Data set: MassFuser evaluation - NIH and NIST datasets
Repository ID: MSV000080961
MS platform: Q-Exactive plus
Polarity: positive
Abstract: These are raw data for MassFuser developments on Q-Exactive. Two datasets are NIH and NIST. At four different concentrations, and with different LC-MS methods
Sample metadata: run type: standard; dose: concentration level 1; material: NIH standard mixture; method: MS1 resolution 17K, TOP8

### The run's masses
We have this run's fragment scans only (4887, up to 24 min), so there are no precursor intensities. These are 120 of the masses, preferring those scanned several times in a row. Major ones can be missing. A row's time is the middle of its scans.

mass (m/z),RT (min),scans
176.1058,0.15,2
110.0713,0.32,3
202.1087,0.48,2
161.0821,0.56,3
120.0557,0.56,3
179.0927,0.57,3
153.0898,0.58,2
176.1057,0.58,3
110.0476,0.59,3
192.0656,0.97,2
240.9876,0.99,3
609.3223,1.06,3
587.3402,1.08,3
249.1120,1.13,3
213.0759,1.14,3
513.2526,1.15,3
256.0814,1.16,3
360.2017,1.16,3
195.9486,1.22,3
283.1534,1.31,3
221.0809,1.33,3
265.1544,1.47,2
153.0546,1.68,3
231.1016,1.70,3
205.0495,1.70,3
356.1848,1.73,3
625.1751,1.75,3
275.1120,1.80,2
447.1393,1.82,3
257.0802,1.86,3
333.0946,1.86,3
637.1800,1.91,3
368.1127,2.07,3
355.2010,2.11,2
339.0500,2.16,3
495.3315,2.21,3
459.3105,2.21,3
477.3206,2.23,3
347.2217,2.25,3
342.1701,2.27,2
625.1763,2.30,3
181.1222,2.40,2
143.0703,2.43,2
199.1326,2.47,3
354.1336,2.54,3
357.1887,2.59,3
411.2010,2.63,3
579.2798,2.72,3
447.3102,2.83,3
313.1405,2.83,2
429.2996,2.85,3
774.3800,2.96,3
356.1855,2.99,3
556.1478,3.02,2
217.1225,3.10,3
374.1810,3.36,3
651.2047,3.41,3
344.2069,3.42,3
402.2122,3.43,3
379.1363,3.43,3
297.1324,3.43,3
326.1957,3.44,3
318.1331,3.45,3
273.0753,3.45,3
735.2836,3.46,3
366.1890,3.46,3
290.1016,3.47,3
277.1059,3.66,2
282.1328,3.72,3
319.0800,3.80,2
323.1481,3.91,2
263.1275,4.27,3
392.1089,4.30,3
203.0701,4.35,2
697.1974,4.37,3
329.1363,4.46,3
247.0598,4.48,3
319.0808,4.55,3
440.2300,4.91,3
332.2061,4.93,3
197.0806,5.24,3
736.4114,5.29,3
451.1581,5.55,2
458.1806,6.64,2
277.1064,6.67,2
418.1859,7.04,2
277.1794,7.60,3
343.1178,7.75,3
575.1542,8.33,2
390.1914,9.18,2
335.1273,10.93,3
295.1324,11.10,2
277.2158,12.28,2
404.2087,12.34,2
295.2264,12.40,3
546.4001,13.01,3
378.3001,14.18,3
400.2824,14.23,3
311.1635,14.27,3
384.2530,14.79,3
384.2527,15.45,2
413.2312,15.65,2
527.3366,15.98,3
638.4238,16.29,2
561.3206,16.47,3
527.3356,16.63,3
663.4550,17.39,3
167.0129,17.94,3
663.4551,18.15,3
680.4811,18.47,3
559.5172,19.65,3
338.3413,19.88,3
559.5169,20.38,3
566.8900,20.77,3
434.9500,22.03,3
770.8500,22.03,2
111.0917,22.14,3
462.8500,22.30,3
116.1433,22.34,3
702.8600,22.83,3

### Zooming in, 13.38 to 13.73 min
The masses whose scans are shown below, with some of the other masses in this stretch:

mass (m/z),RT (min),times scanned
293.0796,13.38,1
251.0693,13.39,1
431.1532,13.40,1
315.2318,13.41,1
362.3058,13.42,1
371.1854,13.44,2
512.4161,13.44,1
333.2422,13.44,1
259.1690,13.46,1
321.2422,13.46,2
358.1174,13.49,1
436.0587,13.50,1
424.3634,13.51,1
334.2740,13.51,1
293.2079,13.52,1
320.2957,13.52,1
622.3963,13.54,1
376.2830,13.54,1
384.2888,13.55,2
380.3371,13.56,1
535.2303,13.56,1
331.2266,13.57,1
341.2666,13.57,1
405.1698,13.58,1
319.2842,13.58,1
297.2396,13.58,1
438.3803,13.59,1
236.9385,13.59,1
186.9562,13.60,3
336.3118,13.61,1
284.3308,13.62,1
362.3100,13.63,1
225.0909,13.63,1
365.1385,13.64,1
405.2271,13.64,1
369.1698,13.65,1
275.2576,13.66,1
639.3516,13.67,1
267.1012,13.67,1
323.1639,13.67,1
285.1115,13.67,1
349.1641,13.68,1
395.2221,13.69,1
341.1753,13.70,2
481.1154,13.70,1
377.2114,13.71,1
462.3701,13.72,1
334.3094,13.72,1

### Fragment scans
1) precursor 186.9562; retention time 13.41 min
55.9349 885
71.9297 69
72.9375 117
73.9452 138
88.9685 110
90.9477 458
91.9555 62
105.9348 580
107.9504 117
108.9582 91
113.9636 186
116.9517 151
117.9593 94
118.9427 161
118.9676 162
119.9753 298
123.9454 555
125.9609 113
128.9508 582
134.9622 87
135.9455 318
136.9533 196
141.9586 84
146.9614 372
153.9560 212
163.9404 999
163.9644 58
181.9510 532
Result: Likely inorganic or metal-containing ion.

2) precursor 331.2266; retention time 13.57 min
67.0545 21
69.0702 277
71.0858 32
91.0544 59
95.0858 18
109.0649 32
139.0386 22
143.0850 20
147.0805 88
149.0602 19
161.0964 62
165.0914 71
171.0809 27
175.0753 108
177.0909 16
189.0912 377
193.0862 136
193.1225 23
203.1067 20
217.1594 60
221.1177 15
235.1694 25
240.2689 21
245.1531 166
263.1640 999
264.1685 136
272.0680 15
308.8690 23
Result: Ion formula C21H31O3+; adduct and structure open.
Assigned peaks:
- m/z 69.0702 C5H9+
- m/z 91.0544 C7H7+
- m/z 147.0805 C10H11O+
- m/z 161.0964 C11H13O+
- m/z 165.0914 C10H13O2+
- m/z 175.0753 C11H11O2+
- m/z 189.0912 C12H13O2+
- m/z 193.0862 C11H13O3+
- m/z 217.1594 C15H21O+
- m/z 245.1531 C16H21O2+ loss of C5H10O
- m/z 263.1640 C16H23O3+ loss of C5H8

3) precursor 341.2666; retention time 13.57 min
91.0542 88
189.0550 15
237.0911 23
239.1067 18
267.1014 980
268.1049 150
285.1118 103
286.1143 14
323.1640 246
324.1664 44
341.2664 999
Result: Ion formula C18H38NaO4+; adduct and structure open. This ion alone may not settle the call. Much of the strong signal is not assigned to this ion.

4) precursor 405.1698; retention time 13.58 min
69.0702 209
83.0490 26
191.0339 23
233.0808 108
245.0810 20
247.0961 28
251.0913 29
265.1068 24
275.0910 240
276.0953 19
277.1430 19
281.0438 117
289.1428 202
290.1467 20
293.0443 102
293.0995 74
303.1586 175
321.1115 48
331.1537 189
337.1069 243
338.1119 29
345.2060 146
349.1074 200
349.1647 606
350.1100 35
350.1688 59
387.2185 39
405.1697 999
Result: Neutral losses: C4H8 to 349.1074, C5H8 to 337.1069. Fragments with one fitting formula: 69.0702 C5H9+. No formula scored well. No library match.

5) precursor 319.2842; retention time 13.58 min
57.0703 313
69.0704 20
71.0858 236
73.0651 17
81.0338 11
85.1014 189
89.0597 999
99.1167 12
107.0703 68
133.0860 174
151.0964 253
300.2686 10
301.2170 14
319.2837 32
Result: Triethylene Glycol Monododecyl Ether, C18H38O4, [M+H]+, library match (level 2). SMILES CCCCCCCCCCCCOCCOCCOCCO Chain, branch and double-bond positions are not determined.
Assigned peaks:
- m/z 57.0703 C4H9+
- m/z 71.0858 C5H11+
- m/z 73.0651 C4H9O+
- m/z 85.1014 C6H13+
- m/z 99.1167 C7H15+
- m/z 107.0703 C4H11O3+
- m/z 151.0964 C6H15O4+
- m/z 319.2837 C18H39O4+ (precursor)

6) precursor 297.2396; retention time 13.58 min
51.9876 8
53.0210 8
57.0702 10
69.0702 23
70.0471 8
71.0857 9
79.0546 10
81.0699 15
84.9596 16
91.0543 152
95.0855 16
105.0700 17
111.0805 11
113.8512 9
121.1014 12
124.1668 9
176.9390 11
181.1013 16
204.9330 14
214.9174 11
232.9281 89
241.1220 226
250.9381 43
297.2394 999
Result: Ion formula C16H34NaO3+; adduct and structure open. This ion alone may not settle the call.

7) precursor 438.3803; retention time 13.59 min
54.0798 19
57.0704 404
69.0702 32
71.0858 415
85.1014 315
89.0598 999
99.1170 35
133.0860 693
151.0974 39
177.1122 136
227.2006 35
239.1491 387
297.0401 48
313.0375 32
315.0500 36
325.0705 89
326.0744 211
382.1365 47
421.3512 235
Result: C23H52NO6+; most likely C23H48O6 as [M+NH4]+. No structure assigned.
Assigned peaks:
- m/z 57.0704 C4H9+
- m/z 71.0858 C5H11+
- m/z 85.1014 C6H13+
- m/z 239.1491 C10H23O6+
- m/z 421.3512 C23H49O6+ loss of NH3

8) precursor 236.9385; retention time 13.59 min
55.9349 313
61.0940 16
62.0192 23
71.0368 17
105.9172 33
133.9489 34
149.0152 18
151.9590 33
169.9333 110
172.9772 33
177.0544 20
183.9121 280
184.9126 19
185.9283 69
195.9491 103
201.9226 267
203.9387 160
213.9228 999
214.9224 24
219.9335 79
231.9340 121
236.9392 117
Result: Likely inorganic or metal-containing ion.

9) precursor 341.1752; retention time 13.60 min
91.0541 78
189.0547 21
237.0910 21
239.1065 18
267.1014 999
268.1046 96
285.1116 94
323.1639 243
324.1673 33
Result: Putatively 2-hydroxy-4-methoxy-3-(3-methylbut-2-enyl)-6-(2-phenylethyl)benzoic acid (C21H24O4, [M+H]+): C(C=C(C)C)c1c(OC)cc(CCc2ccccc2)c(C(=O)O)c1O.
Assigned peaks:
- m/z 91.0541 C7H7+ benzyl/tropylium
- m/z 189.0547 C11H9O3+
- m/z 237.0910 C16H13O2+
- m/z 239.1065 C16H15O2+
- m/z 267.1014 C17H15O3+ loss of C4H10O
- m/z 285.1116 C17H17O4+ (*Cc1c(OC)cc(CCc2ccccc2)c(C(=O)O)c1O)
- m/z 323.1639 C21H23O3+ loss of H2O

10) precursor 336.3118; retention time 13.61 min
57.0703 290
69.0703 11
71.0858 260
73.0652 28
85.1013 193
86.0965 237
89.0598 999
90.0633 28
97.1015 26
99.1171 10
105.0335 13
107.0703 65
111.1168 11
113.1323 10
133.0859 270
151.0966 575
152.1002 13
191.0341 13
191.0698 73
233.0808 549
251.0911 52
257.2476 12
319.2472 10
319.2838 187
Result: Appears at about the same time as scan 5, and the two masses fit one molecule, C18H38O4, as [M+H]+ there and [M+NH4]+ here. The ion is then C18H42NO4+.
Assigned peaks:
- m/z 57.0703 C4H9+
- m/z 71.0858 C5H11+
- m/z 85.1013 C6H13+
- m/z 107.0703 C4H11O3+
- m/z 151.0966 C6H15O4+
- m/z 319.2838 C18H39O4+ loss of NH3

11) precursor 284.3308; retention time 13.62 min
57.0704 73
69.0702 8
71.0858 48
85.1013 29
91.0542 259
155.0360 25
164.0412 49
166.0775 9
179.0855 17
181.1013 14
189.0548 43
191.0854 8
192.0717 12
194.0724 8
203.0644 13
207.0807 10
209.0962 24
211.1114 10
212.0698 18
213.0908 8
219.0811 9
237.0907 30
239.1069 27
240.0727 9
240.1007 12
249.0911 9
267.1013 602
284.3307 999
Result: Fragments with one fitting formula: 71.0858 C5H11+, 57.0704 C4H9+. No formula scored well. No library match.

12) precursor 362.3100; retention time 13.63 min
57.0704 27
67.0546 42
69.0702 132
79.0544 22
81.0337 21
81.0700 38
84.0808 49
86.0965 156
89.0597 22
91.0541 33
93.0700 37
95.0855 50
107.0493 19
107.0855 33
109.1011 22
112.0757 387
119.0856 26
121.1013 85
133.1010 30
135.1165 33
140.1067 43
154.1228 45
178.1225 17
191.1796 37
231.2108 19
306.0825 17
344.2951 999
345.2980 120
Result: Fragments with one fitting formula: 121.1013 C9H13+, 86.0965 C5H12N+, 69.0702 C5H9+. Possible markers: 86.0965 (leucine or isoleucine immonium). No formula scored well. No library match.

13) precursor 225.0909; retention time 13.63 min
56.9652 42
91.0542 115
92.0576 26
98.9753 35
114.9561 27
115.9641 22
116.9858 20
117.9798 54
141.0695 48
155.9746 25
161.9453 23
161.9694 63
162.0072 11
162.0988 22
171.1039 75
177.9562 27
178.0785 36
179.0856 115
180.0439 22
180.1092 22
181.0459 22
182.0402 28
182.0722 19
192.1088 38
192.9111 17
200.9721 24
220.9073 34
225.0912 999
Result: Best ion formula, uncertain: C15H13O2+. The call may need more than this one scan.

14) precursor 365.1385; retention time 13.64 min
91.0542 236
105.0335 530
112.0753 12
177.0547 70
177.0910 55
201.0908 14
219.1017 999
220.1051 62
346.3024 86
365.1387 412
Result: Best ion formula, uncertain: C22H21O5+.
Assigned peaks:
- m/z 91.0542 C7H7+
- m/z 105.0335 C7H5O+
- m/z 177.0547 C10H9O3+
- m/z 177.0910 C11H13O2+
- m/z 219.1017 C13H15O3+
- m/z 365.1387 C22H21O5+ (precursor)

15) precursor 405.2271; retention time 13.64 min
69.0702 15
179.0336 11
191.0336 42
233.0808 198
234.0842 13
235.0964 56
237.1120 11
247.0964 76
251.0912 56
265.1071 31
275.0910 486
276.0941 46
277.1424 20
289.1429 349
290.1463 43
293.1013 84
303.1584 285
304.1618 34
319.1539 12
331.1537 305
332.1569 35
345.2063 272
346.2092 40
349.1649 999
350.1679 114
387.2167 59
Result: 3-[5-hydroxy-7-methoxy-2,3-dimethyl-6-(3-methylbut-2-enyl)-4-oxo-2,3-dihydrochromen-8-yl]hexanoic acid, C23H32O6, [M+H]+, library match (level 2). SMILES CCCC(CC(=O)O)c1c(OC)c(CC=C(C)C)c(O)c2c1OC(C)C(C)C2=O.
Assigned peaks:
- m/z 69.0702 C5H9+ (*CC=C(C)C)
- m/z 179.0336 C9H7O4+
- m/z 191.0336 C10H7O4+
- m/z 233.0808 C13H13O4+
- m/z 235.0964 C13H15O4+
- m/z 237.1120 C13H17O4+
- m/z 247.0964 C14H15O4+
- m/z 251.0912 C13H15O5+
- m/z 265.1071 C14H17O5+
- m/z 275.0910 C15H15O5+
- m/z 277.1424 C16H21O4+
- m/z 289.1429 C17H21O4+ (*c1c(OC)c(CC=C(C)C)c(O)c2c1OC(C)C(C)C2=O)
- m/z 293.1013 C15H17O6+
- m/z 303.1584 C18H23O4+
- m/z 319.1539 C18H23O5+ loss of C5H10O
- m/z 331.1537 C19H23O5+ loss of C4H10O
- m/z 345.2063 C21H29O4+ (*C(CCC)c1c(OC)c(CC=C(C)C)c(O)c2c1OC(C)C(C)C2=O)
- m/z 349.1649 C19H25O6+ (*Cc1c(O)c2c(c(C(CCC)CC(=O)O)c1OC)OC(C)C(C)C2=O)
- m/z 387.2167 C23H31O5+ loss of H2O

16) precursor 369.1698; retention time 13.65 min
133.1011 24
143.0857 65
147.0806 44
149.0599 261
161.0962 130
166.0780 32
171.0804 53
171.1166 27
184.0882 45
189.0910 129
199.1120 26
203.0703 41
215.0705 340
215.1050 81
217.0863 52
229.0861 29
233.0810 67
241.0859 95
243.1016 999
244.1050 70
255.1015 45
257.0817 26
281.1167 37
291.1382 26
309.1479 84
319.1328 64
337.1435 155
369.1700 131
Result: Best ion formula, uncertain: C22H25O5+.
Assigned peaks:
- m/z 143.0857 C11H11+
- m/z 147.0806 C10H11O+
- m/z 149.0599 C9H9O2+
- m/z 161.0962 C11H13O+
- m/z 171.0804 C12H11O+
- m/z 189.0910 C12H13O2+
- m/z 203.0703 C12H11O3+
- m/z 215.0705 C13H11O3+
- m/z 217.0863 C13H13O3+
- m/z 233.0810 C13H13O4+
- m/z 241.0859 C15H13O3+
- m/z 243.1016 C15H15O3+
- m/z 255.1015 C16H15O3+
- m/z 309.1479 C20H21O3+ loss of C2H4O2
- m/z 319.1328 C21H19O3+
- m/z 337.1435 C21H21O4+ loss of CH4O
- m/z 369.1700 C22H25O5+ (precursor)

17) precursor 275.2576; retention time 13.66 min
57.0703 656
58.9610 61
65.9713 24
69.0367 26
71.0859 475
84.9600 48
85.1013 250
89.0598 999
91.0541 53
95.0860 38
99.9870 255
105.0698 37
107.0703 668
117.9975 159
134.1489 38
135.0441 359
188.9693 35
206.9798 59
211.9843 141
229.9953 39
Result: Tentatively 2-(2-dodecoxyethoxy)ethanol, CCCCCCCCCCCCOCCOCCO or a related isomer (C16H34O3, [M+H]+). Class: Organooxygen compounds.
Assigned peaks:
- m/z 57.0703 C4H9+
- m/z 71.0859 C5H11+
- m/z 85.1013 C6H13+
- m/z 107.0703 C4H11O3+

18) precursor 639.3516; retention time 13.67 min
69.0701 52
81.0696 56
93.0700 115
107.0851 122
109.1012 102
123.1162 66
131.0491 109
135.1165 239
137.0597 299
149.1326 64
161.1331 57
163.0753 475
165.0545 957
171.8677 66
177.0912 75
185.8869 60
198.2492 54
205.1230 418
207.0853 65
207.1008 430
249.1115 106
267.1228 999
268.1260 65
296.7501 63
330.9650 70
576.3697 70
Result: Candidate ion formulas, none certain: C37H51O9+, score 0.66. The first would be C37H50O9 as [M+H]+. Assuming C37H51O9+: assigned ions: 267.1228 C14H19O5+, 249.1115 C14H17O4+, 207.1008 C12H15O3+, 207.0853 C8H15O6+, 205.1230 C13H17O2+, 177.0912 C11H13O2+, 165.0545 C9H9O3+, 163.0753 C10H11O2+, 161.1331 C12H17+, 149.1326 C11H17+, 137.0597 C8H9O2+, 135.1165 C10H15+, 131.0491 C9H7O+, 123.1162 C9H15+, 109.1012 C8H13+, 107.0851 C8H11+, 93.0700 C7H9+, 81.0696 C6H9+, 69.0701 C5H9+. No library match.

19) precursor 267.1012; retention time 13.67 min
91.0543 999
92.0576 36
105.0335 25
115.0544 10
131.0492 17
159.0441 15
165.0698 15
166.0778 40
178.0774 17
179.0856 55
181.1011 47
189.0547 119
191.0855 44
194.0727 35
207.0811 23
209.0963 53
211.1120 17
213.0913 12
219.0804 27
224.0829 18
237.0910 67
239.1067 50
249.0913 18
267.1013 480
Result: Ion formula C17H15O3+; adduct and structure open.
Assigned peaks:
- m/z 91.0543 C7H7+
- m/z 179.0856 C14H11+ loss of C3H4O3
- m/z 181.1011 C14H13+ loss of C3H2O3
- m/z 189.0547 C11H9O3+ loss of C6H6
- m/z 191.0855 C15H11+ loss of C2H4O3
- m/z 209.0963 C15H13O+ loss of C2H2O2
- m/z 237.0910 C16H13O2+ loss of CH2O
- m/z 239.1067 C16H15O2+ loss of CO
- m/z 267.1013 C17H15O3+ (precursor)

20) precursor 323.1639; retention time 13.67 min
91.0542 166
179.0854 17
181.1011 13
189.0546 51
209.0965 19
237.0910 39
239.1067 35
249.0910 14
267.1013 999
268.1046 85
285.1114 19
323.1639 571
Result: Appears at about the same time as scan 9, and the two masses fit one molecule, C21H24O4, as [M+H]+ there and [M+H-H2O]+ here. So this ion is probably C21H23O3+.
Assigned peaks:
- m/z 91.0542 C7H7+
- m/z 189.0546 C11H9O3+
- m/z 267.1013 C17H15O3+ loss of C4H8
- m/z 323.1639 C21H23O3+ (precursor)

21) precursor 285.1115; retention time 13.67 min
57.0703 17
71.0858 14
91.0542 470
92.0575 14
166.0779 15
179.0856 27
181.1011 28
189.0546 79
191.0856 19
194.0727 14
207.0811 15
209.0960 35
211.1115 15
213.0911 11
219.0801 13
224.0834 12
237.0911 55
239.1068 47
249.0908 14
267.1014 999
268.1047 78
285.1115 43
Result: Ion formula C17H17O4+; adduct and structure open.
Assigned peaks:
- m/z 91.0542 C7H7+
- m/z 189.0546 C11H9O3+ loss of C6H8O
- m/z 237.0911 C16H13O2+ loss of CH4O2
- m/z 239.1068 C16H15O2+ loss of CH2O2
- m/z 267.1014 C17H15O3+ loss of H2O
- m/z 285.1115 C17H17O4+ (precursor)

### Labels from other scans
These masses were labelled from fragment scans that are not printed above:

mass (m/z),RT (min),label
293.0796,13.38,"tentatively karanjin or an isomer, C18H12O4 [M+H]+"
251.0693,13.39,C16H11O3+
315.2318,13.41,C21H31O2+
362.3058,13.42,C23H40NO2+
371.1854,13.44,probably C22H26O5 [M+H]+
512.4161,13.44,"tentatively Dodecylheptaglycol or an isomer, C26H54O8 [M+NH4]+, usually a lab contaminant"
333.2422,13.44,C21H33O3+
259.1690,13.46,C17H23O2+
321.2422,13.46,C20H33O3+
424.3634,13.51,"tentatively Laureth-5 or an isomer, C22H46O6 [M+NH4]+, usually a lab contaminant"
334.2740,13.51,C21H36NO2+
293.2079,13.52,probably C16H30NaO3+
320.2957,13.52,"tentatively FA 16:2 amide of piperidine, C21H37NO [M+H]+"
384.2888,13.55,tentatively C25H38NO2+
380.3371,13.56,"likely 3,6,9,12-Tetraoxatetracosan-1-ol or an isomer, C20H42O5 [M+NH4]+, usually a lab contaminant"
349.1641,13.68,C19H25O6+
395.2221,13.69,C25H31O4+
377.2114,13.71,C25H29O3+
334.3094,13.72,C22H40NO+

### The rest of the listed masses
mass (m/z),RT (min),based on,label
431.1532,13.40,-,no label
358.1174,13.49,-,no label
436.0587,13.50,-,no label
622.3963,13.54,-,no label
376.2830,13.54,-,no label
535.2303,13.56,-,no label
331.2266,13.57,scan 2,C21H31O3+
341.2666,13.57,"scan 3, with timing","probably [M+Na]+ of the molecule that gives 319.2842 (putatively Triethylene Glycol Monododecyl Ether or an isomer), usually a lab contaminant"
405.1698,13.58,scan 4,no label
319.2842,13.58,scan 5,"putatively Triethylene Glycol Monododecyl Ether or an isomer, C18H38O4 [M+H]+, usually a lab contaminant"
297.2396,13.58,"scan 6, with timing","probably [M+Na]+ of the molecule that gives 275.2576 (tentatively 2-(2-dodecoxyethoxy)ethanol or an isomer), usually a lab contaminant"
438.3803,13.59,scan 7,probably C23H48O6 [M+NH4]+
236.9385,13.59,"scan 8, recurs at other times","probably an inorganic or metal-containing ion (perhaps background, or a peak's tail)"
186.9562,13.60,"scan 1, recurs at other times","probably an inorganic or metal-containing ion (perhaps background, or a peak's tail)"
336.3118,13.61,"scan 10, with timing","probably [M+NH4]+ of the molecule that gives 319.2842 (putatively Triethylene Glycol Monododecyl Ether or an isomer), usually a lab contaminant"
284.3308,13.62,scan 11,no label
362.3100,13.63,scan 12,no label
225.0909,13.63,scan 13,tentatively C15H13O2+
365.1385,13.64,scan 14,tentatively C22H21O5+
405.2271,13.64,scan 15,"putatively 3-[5-hydroxy-7-methoxy-2,3-dimethyl-6-(3-methylbut-2-enyl)-4-oxo-2,3-dihydrochromen-8-yl]hexanoic acid, C23H32O6 [M+H]+"
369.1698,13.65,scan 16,tentatively C22H25O5+
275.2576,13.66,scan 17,"tentatively 2-(2-dodecoxyethoxy)ethanol or an isomer, C16H34O3 [M+H]+, usually a lab contaminant"
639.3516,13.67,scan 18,no label
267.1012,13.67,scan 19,C17H15O3+
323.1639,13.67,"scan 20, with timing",probably [M+H-H2O]+ of the molecule that gives 341.1753 (C21H24O4)
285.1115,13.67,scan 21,C17H17O4+
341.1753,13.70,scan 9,"putatively 2-hydroxy-4-methoxy-3-(3-methylbut-2-enyl)-6-(2-phenylethyl)benzoic acid, C21H24O4 [M+H]+"
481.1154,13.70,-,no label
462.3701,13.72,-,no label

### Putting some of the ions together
- At 13.58 min, 3 masses probably come from one molecule, putatively Triethylene Glycol Monododecyl Ether or an isomer (C18H38O4), usually a lab contaminant: 319.2842 [M+H]+, 341.2666 [M+Na]+ and 336.3118 [M+NH4]+.
- At 13.66 min, 2 masses probably come from one molecule, tentatively 2-(2-dodecoxyethoxy)ethanol or an isomer (C16H34O3), usually a lab contaminant: 275.2576 [M+H]+ and 297.2396 [M+Na]+.
- At 13.70 min, 2 masses probably come from one molecule, putatively 2-hydroxy-4-methoxy-3-(3-methylbut-2-enyl)-6-(2-phenylethyl)benzoic acid (C21H24O4): 341.1753 [M+H]+ and 323.1639 [M+H-H2O]+.